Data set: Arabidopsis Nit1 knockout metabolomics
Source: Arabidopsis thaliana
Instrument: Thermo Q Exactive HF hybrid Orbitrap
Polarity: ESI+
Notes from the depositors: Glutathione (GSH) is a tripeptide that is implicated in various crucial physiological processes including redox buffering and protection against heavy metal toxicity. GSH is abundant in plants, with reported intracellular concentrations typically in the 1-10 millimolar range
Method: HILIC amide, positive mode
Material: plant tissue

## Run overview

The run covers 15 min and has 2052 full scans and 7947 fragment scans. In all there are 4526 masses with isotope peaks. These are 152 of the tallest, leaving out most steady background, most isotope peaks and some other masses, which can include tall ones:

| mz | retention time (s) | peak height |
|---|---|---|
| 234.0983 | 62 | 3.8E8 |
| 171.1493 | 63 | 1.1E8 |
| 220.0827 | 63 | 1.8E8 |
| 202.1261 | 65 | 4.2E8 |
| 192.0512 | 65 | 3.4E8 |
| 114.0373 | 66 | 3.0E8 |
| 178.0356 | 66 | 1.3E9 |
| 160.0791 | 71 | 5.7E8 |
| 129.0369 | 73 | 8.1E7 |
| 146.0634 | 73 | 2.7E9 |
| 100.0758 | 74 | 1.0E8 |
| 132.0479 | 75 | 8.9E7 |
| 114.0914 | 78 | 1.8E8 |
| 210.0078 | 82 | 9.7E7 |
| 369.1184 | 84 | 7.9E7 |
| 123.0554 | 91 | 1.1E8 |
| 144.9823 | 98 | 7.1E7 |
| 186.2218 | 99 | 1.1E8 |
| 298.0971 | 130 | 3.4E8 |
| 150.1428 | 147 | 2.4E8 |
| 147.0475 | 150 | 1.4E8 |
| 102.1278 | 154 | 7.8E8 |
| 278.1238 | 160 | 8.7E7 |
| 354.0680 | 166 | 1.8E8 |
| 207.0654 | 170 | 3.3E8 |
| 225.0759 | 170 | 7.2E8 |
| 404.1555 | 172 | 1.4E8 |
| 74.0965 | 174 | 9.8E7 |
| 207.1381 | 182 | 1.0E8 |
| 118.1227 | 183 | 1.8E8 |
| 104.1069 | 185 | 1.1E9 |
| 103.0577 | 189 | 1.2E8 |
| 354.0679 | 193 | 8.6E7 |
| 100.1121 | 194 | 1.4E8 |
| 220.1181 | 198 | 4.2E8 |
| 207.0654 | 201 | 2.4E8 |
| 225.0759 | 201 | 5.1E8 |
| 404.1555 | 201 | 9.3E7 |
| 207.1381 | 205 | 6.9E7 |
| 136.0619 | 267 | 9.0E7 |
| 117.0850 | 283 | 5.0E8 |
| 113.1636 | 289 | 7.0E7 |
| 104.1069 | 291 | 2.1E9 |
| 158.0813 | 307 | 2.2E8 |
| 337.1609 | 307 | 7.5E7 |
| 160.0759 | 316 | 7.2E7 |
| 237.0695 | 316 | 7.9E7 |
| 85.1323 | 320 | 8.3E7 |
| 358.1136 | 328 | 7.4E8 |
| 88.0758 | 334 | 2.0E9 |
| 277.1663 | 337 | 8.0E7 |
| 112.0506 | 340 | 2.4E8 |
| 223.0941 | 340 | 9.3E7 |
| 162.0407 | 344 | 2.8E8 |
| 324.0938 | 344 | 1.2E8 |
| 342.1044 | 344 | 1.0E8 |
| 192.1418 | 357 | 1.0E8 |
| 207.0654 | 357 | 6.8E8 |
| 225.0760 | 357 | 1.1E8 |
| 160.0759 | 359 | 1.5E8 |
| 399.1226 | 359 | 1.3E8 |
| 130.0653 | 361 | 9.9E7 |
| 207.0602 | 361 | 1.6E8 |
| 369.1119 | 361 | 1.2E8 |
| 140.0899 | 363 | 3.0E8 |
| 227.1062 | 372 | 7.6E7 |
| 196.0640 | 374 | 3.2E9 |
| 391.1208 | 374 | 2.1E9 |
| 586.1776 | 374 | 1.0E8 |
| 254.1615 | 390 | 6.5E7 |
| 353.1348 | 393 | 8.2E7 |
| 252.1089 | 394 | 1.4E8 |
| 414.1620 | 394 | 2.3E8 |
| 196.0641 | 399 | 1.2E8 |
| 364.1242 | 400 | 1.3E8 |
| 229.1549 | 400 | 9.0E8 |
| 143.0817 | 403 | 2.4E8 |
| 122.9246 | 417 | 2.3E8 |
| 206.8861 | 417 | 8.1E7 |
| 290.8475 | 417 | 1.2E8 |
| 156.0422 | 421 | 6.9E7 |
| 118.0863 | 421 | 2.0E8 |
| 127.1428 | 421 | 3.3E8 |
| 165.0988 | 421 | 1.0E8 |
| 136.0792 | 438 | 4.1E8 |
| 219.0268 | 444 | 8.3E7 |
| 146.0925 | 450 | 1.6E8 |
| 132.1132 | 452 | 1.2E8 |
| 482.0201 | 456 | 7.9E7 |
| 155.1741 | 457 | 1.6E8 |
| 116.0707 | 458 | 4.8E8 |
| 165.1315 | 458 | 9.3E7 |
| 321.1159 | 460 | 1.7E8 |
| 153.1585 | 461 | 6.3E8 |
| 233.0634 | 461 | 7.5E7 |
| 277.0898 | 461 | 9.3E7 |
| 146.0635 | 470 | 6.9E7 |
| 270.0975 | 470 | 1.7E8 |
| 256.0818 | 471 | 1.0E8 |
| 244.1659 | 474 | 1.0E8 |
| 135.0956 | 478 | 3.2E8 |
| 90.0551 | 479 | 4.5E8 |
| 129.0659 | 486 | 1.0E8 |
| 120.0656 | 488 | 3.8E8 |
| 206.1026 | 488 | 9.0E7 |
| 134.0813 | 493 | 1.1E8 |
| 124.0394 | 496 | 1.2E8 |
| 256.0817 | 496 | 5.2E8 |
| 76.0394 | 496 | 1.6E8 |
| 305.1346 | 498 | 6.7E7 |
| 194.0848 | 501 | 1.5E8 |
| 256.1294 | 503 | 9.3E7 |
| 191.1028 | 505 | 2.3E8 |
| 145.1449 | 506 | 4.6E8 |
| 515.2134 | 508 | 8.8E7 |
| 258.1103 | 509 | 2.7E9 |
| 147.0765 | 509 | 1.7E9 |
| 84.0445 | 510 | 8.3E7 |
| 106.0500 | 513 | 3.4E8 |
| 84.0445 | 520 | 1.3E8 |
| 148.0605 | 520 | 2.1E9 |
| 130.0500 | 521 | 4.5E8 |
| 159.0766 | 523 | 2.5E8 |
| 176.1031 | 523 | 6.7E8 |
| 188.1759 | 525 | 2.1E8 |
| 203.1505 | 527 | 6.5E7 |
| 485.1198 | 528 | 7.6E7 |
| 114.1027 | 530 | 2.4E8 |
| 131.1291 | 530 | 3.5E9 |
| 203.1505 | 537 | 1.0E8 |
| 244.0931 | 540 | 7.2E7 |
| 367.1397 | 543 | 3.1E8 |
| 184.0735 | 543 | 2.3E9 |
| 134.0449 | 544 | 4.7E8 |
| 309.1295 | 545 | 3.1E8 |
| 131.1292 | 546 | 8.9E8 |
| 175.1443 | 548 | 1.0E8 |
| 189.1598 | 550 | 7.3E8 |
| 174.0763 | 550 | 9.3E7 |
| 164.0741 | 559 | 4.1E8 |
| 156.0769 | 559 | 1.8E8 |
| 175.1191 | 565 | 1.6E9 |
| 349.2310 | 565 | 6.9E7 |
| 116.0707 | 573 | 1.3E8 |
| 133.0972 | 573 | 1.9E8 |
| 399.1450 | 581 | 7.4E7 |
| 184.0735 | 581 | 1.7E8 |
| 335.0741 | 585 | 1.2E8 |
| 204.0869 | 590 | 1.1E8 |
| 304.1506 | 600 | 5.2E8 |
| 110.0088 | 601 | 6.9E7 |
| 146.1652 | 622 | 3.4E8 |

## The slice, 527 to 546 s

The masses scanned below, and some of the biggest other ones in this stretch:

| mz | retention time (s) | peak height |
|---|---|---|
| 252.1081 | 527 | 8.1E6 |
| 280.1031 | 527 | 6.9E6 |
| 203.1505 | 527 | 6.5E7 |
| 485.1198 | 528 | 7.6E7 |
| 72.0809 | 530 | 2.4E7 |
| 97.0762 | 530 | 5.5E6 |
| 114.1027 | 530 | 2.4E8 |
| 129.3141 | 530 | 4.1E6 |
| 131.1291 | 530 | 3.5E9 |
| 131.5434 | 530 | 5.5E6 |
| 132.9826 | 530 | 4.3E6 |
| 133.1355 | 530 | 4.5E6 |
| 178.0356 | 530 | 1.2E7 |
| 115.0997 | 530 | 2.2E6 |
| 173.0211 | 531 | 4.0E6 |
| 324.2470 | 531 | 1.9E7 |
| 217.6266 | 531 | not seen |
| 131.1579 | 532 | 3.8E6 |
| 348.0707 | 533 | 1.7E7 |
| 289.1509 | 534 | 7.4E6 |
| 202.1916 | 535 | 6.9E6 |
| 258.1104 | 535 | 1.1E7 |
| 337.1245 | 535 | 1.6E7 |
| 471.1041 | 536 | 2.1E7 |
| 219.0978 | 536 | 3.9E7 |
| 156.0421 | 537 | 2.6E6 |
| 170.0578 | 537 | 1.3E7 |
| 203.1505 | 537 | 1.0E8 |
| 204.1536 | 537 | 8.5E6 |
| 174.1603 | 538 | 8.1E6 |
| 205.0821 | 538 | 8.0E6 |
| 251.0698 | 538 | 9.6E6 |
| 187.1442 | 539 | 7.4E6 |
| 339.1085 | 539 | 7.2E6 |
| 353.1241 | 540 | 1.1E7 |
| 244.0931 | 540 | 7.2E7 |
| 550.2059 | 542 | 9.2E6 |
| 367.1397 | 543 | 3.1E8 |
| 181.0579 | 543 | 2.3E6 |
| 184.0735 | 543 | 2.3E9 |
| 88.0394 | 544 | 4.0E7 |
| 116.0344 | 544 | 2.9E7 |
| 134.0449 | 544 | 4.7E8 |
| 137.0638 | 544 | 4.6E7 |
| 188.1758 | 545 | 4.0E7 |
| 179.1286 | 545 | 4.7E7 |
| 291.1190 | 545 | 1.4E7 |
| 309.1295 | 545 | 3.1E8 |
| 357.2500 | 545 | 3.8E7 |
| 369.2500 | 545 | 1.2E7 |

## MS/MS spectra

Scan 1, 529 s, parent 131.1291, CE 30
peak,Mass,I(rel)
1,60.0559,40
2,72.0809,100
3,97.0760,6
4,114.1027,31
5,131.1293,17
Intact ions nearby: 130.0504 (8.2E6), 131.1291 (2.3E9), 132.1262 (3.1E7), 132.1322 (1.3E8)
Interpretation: Neutral losses: NH3 to 114.1027. Tentatively Agmatine, N=C(N)NCCCCN (C5H14N4, [M+H]+). Confidence 0.58. Likely class: Organonitrogen compounds.
Candidates for C5H14N4 [M+H]+, with the chance of each: Agmatine, N=C(N)NCCCCN (0.58) | none of these (0.42)

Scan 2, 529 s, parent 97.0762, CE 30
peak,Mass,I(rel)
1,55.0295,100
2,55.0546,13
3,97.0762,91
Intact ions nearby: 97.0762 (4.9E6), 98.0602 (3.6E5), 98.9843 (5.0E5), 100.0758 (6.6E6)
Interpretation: Neutral losses: C3H6 to 55.0295. Fragments: 55.0546 C4H7+, 55.0295 C2H3N2+. Tentatively Pyrrolidine-1-carbonitrile, N#CN1CCCC1 (C5H8N2, [M+H]+). Confidence 0.56.
Candidates for C5H8N2 [M+H]+, with the chance of each: Pyrrolidine-1-carbonitrile, N#CN1CCCC1 (0.56) | 3-methylazetidine-1-carbonitrile, CC1CN(C#N)C1 (0.12) | none of these (0.32)

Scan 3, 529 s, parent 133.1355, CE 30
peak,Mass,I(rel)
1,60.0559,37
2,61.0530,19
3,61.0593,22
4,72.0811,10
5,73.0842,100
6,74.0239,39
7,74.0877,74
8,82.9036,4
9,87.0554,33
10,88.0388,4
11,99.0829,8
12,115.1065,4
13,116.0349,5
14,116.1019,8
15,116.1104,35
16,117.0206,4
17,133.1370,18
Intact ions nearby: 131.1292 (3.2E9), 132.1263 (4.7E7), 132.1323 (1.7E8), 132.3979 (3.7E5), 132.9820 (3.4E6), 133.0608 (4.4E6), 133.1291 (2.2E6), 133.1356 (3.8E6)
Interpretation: By mass alone: 72.0811 C4H10N+. No formula scored well. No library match. The spectrum may be mixed.

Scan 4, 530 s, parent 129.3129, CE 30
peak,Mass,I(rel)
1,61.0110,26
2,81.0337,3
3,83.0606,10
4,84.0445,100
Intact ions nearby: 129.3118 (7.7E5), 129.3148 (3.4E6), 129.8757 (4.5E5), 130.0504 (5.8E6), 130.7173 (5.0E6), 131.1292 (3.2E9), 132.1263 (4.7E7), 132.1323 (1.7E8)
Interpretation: No formula scored well. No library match.

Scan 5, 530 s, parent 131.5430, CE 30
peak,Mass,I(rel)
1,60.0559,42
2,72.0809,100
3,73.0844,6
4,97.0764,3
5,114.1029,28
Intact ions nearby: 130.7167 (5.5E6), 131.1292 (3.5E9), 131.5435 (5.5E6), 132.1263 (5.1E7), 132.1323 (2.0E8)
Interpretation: No formula scored well. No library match. The spectrum may be mixed.

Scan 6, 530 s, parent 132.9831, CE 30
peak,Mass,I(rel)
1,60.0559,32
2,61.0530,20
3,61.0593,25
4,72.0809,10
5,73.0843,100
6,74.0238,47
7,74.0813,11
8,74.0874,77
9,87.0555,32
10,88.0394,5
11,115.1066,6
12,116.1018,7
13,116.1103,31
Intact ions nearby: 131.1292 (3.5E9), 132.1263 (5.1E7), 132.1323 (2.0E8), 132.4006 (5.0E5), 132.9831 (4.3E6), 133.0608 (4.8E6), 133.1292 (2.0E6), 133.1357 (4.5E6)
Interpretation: No formula scored well. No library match. The spectrum may be mixed.

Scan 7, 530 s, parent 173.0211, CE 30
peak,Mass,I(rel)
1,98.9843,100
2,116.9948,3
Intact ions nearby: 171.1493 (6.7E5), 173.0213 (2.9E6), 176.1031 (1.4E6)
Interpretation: Tentatively Glycerol 3-phosphate, O=P(O)(O)OCC(O)CO (C3H9O6P, [M+H]+). Confidence 0.52.
Candidates for C3H9O6P [M+H]+, with the chance of each: Glycerol 3-phosphate, O=P(O)(O)OCC(O)CO (0.52) | Glycerol 2-phosphate, O=P(O)(O)OC(CO)CO (0.13) | none of these (0.35)

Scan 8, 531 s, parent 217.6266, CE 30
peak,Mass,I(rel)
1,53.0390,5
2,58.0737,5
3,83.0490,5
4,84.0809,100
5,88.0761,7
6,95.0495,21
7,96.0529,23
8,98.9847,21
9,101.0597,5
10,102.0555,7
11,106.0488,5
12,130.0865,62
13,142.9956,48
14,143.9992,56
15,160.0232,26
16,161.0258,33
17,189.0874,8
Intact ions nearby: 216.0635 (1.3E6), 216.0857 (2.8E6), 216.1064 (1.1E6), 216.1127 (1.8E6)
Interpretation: No formula scored well. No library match.

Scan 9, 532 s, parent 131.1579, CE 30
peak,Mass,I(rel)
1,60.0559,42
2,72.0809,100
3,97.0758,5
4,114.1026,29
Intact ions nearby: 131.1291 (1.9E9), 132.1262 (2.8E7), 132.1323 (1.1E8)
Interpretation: No formula scored well. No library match. The spectrum may be mixed.

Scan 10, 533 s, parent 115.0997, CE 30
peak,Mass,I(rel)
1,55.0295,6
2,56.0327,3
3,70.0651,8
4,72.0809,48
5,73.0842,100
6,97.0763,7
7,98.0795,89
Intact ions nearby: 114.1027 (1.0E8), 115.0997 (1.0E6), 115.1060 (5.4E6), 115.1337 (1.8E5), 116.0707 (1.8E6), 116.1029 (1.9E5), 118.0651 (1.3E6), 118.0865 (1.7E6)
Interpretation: By mass alone: 72.0809 C4H10N+, 70.0651 C4H8N+, 55.0295 C2H3N2+. No formula scored well. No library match. The spectrum may be mixed.

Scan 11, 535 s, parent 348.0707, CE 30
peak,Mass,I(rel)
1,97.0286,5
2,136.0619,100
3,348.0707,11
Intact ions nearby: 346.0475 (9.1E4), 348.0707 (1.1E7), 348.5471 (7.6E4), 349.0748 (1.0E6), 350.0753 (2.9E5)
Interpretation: Fragment formulas: 136.0619 C5H6N5+, 97.0286 C5H5O2+. [M+H]+ of C10H14N5O7P; probably adenosine 5'-monophosphate, Nc1ncnc2c1ncn2C1OC(COP(=O)(O)O)C(O)C1O or a near isomer. Confidence 0.80.
Candidates for C10H14N5O7P [M+H]+, with the chance of each: adenosine 5'-monophosphate, Nc1ncnc2c1ncn2C1OC(COP(=O)(O)O)C(O)C1O (0.48) | 2'-Adenylic acid, Nc1ncnc2c1ncn2C1OC(CO)C(O)C1OP(=O)(O)O (0.06) | 3'-AMP, Nc1ncnc2c1ncn2C1OC(CO)C(OP(=O)(O)O)C1O (0.04) | none of these (0.42)

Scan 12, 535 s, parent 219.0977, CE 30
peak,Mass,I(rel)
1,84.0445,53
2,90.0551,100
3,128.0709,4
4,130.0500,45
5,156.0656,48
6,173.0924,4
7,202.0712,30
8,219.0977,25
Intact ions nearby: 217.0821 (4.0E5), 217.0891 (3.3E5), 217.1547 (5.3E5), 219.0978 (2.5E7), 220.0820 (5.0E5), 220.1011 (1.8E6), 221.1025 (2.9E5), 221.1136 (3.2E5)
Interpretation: Neutral losses: NH3 to 202.0712, C5H7NO3 to 90.0551. [M+H]+ of C8H14N2O5, probably gamma-glutamyl-beta-alanine, NC(CCC(=O)NCCC(=O)O)C(=O)O. Confidence 0.78. Likely class: Carboxylic acids and derivatives.
Candidates for C8H14N2O5 [M+H]+, with the chance of each: gamma-glutamyl-beta-alanine, NC(CCC(=O)NCCC(=O)O)C(=O)O (0.78) | CC(NC(=O)CCC(N)C(=O)O)C(=O)O (0.04) | none of these (0.18)

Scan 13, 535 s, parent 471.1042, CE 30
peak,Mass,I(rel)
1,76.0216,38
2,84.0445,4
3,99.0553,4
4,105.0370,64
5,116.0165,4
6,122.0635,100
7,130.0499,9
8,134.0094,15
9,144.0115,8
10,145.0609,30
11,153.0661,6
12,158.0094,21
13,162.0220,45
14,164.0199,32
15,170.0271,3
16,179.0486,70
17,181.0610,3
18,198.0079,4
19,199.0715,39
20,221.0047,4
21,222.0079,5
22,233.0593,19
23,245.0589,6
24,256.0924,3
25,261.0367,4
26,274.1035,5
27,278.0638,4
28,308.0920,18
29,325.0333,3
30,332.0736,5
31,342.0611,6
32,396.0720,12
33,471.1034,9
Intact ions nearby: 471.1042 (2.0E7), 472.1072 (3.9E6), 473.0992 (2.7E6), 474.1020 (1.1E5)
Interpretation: Neutral losses: C2H5NO2 to 396.0720. Tentatively Iberin-glutathione, C[S+]([O-])CCCN=C(S)SCC(NC(=O)CCC(N)C(=O)O)C(=O)NCC(=O)O or a related isomer (C15H26N4O7S3, [M+H]+). Confidence 0.51. Likely class: Carboxylic acids and derivatives.
Candidates for C15H26N4O7S3 [M+H]+, with the chance of each: Iberin-glutathione, C[S+]([O-])CCCN=C(S)SCC(NC(=O)CCC(N)C(=O)O)C(=O)NCC(=O)O (0.38) | none of these (0.62)

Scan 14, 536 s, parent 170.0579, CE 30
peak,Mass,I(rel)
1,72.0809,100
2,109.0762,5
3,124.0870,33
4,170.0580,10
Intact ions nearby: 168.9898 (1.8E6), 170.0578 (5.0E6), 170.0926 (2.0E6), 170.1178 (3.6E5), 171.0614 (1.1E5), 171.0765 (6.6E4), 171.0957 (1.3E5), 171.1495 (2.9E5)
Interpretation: Neutral losses: H3PO4 to 72.0809. [M+H]+ of C4H12NO4P, probably Demanyl phosphate, CN(C)CCOP(=O)(O)O. Confidence 0.80. Likely class: Organic phosphoric acids and derivatives.
Candidates for C4H12NO4P [M+H]+, with the chance of each: Demanyl phosphate, CN(C)CCOP(=O)(O)O (0.80) | none of these (0.20)

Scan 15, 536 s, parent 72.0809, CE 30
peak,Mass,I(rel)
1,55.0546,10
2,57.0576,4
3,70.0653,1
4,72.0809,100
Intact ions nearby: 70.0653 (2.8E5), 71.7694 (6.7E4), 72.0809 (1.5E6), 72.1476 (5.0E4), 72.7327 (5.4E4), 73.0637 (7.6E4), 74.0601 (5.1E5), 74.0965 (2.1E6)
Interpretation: Elutes with scan 1, which has this ion among its fragments, so it may be a piece formed before the scan. Without that clue: Neutral losses: NH3 to 55.0546. Composition C4H10N+; not identified further. Possibly formed in the source. Confidence 1.00.

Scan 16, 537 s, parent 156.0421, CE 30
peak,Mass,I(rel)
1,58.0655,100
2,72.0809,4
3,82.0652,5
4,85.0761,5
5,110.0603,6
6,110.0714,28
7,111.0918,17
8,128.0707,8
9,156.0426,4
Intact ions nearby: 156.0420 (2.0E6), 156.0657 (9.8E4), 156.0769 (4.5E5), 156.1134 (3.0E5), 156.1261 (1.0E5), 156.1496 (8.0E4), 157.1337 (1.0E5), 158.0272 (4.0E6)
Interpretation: Neutral losses: H3PO4 to 58.0655. Tentative composition C3H11NO4P+. The call may need more than this one scan. Confidence 0.80.
Candidates for C3H10NO4P [M+H]+, with the chance of each: N-Methylethanolamine phosphate, CNCCOP(=O)(O)O (0.29) | none of these (0.71)

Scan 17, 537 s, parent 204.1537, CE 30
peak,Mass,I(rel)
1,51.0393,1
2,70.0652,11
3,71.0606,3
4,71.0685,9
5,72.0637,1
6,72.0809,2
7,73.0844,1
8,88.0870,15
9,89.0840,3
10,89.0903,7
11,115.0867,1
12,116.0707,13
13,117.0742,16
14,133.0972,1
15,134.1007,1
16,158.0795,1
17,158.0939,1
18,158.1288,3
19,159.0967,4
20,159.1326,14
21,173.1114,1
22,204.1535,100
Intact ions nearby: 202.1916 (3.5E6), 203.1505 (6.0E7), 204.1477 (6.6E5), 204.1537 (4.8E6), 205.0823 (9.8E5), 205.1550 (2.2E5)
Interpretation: Neutral losses: CH3NO to 159.1326, C2H7N to 159.0967. Composition C8H19N4O2+; not identified further. The selected precursor is its M+1 isotope peak.

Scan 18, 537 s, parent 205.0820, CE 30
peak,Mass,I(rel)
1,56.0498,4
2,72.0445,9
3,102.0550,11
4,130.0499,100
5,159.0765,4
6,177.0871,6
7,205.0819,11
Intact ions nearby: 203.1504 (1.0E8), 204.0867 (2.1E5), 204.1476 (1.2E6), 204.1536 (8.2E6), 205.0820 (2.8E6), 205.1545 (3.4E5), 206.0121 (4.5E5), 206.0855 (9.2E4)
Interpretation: Neutral losses: C2H5NO2 to 130.0499. Ion C7H13N2O5+, likely [M+H]+ of C7H12N2O5; structure open. Confidence 0.80. Likely class: Carboxylic acids and derivatives.
Candidates for C7H12N2O5 [M+H]+, with the chance of each: glycyl-glutamate, NCC(=O)NC(CCC(=O)O)C(=O)O (0.08) | Glutamylglycine, NC(CCC(=O)NCC(=O)O)C(=O)O (0.05) | none of these (0.87)

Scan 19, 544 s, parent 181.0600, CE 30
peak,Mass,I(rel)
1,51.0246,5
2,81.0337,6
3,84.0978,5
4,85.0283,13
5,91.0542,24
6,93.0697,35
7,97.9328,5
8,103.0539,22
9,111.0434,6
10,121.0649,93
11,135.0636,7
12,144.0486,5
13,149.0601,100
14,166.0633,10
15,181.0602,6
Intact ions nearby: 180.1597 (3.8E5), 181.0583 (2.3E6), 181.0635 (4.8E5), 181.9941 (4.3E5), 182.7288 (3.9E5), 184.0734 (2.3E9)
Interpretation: By mass alone: 103.0539 C8H7+, 85.0283 C4H5O2+, 81.0337 C5H5O+. No formula scored well. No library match.

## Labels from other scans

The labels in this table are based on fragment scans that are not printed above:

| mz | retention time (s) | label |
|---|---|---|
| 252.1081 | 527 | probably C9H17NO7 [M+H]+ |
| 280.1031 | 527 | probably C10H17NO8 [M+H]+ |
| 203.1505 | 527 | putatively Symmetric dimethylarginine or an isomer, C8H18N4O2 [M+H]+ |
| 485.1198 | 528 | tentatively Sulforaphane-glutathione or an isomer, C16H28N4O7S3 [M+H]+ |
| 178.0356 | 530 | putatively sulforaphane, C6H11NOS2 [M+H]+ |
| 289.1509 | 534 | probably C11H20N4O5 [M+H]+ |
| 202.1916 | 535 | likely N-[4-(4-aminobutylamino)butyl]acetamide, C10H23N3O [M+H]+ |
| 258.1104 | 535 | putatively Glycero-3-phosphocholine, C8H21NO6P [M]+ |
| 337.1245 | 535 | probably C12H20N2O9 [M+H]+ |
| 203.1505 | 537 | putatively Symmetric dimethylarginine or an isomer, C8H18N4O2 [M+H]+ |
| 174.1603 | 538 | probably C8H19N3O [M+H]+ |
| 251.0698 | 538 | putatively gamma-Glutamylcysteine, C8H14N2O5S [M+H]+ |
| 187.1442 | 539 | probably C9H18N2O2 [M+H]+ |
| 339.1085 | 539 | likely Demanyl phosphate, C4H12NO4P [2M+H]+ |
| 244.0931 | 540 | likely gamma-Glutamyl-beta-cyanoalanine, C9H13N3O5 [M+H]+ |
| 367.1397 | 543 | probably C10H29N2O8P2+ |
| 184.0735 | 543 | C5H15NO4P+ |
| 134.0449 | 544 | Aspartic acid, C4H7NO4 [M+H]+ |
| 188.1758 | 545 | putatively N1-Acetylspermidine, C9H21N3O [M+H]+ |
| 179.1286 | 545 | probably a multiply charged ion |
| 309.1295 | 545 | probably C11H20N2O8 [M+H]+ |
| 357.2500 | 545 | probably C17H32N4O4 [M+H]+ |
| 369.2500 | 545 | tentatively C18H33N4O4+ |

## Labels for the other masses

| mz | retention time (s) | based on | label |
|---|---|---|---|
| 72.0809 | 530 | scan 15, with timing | C4H10N+, probably an in-source fragment of the molecule that gives 131.1291 (tentatively Agmatine) |
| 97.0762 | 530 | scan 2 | tentatively Pyrrolidine-1-carbonitrile, C5H8N2 [M+H]+ |
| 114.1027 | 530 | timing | probably [M+H-NH3]+ of the molecule that gives 131.1291 (tentatively Agmatine) |
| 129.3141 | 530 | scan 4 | unknown |
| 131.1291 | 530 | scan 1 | tentatively Agmatine, C5H14N4 [M+H]+ |
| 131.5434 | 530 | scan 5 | unknown |
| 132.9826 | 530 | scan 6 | unknown |
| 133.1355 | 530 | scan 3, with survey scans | probably an isotope peak of 131.1291 |
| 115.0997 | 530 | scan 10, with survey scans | probably an isotope peak of 114.1027 |
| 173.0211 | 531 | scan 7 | tentatively Glycerol 3-phosphate, C3H9O6P [M+H]+ |
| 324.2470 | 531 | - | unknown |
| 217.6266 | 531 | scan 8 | unknown |
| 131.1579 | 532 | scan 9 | unknown |
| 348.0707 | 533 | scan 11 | likely adenosine 5'-monophosphate or an isomer, C10H14N5O7P [M+H]+ |
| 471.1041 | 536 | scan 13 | tentatively Iberin-glutathione or an isomer, C15H26N4O7S3 [M+H]+ |
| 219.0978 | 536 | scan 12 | likely gamma-glutamyl-beta-alanine, C8H14N2O5 [M+H]+ |
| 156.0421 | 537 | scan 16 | tentatively C3H11NO4P+ |
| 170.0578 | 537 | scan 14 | likely Demanyl phosphate, C4H12NO4P [M+H]+ |
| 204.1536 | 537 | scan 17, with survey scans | probably an isotope peak of 203.1505 |
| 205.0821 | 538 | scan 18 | probably C7H12N2O5 [M+H]+ |
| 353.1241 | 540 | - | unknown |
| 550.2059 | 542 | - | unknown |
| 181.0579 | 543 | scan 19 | unknown |
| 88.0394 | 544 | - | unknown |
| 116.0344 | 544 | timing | probably [M+H-H2O]+ of the molecule that gives 134.0449 (Aspartic acid) |
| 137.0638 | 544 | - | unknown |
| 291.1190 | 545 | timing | probably [M+H-H2O]+ of the molecule that gives 309.1295 (C11H20N2O8) |

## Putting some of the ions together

- At 530 s, 3 masses probably come from one molecule, tentatively Agmatine (C5H14N4): 131.1291 [M+H]+, 114.1027 [M+H-NH3]+ and 72.0809 fragment.
- At 544 s, 2 masses probably come from one molecule, Aspartic acid (C4H7NO4): 134.0449 [M+H]+ and 116.0344 [M+H-H2O]+.
- At 545 s, 2 masses probably come from one molecule, C11H20N2O8: 309.1295 [M+H]+ and 291.1190 [M+H-H2O]+.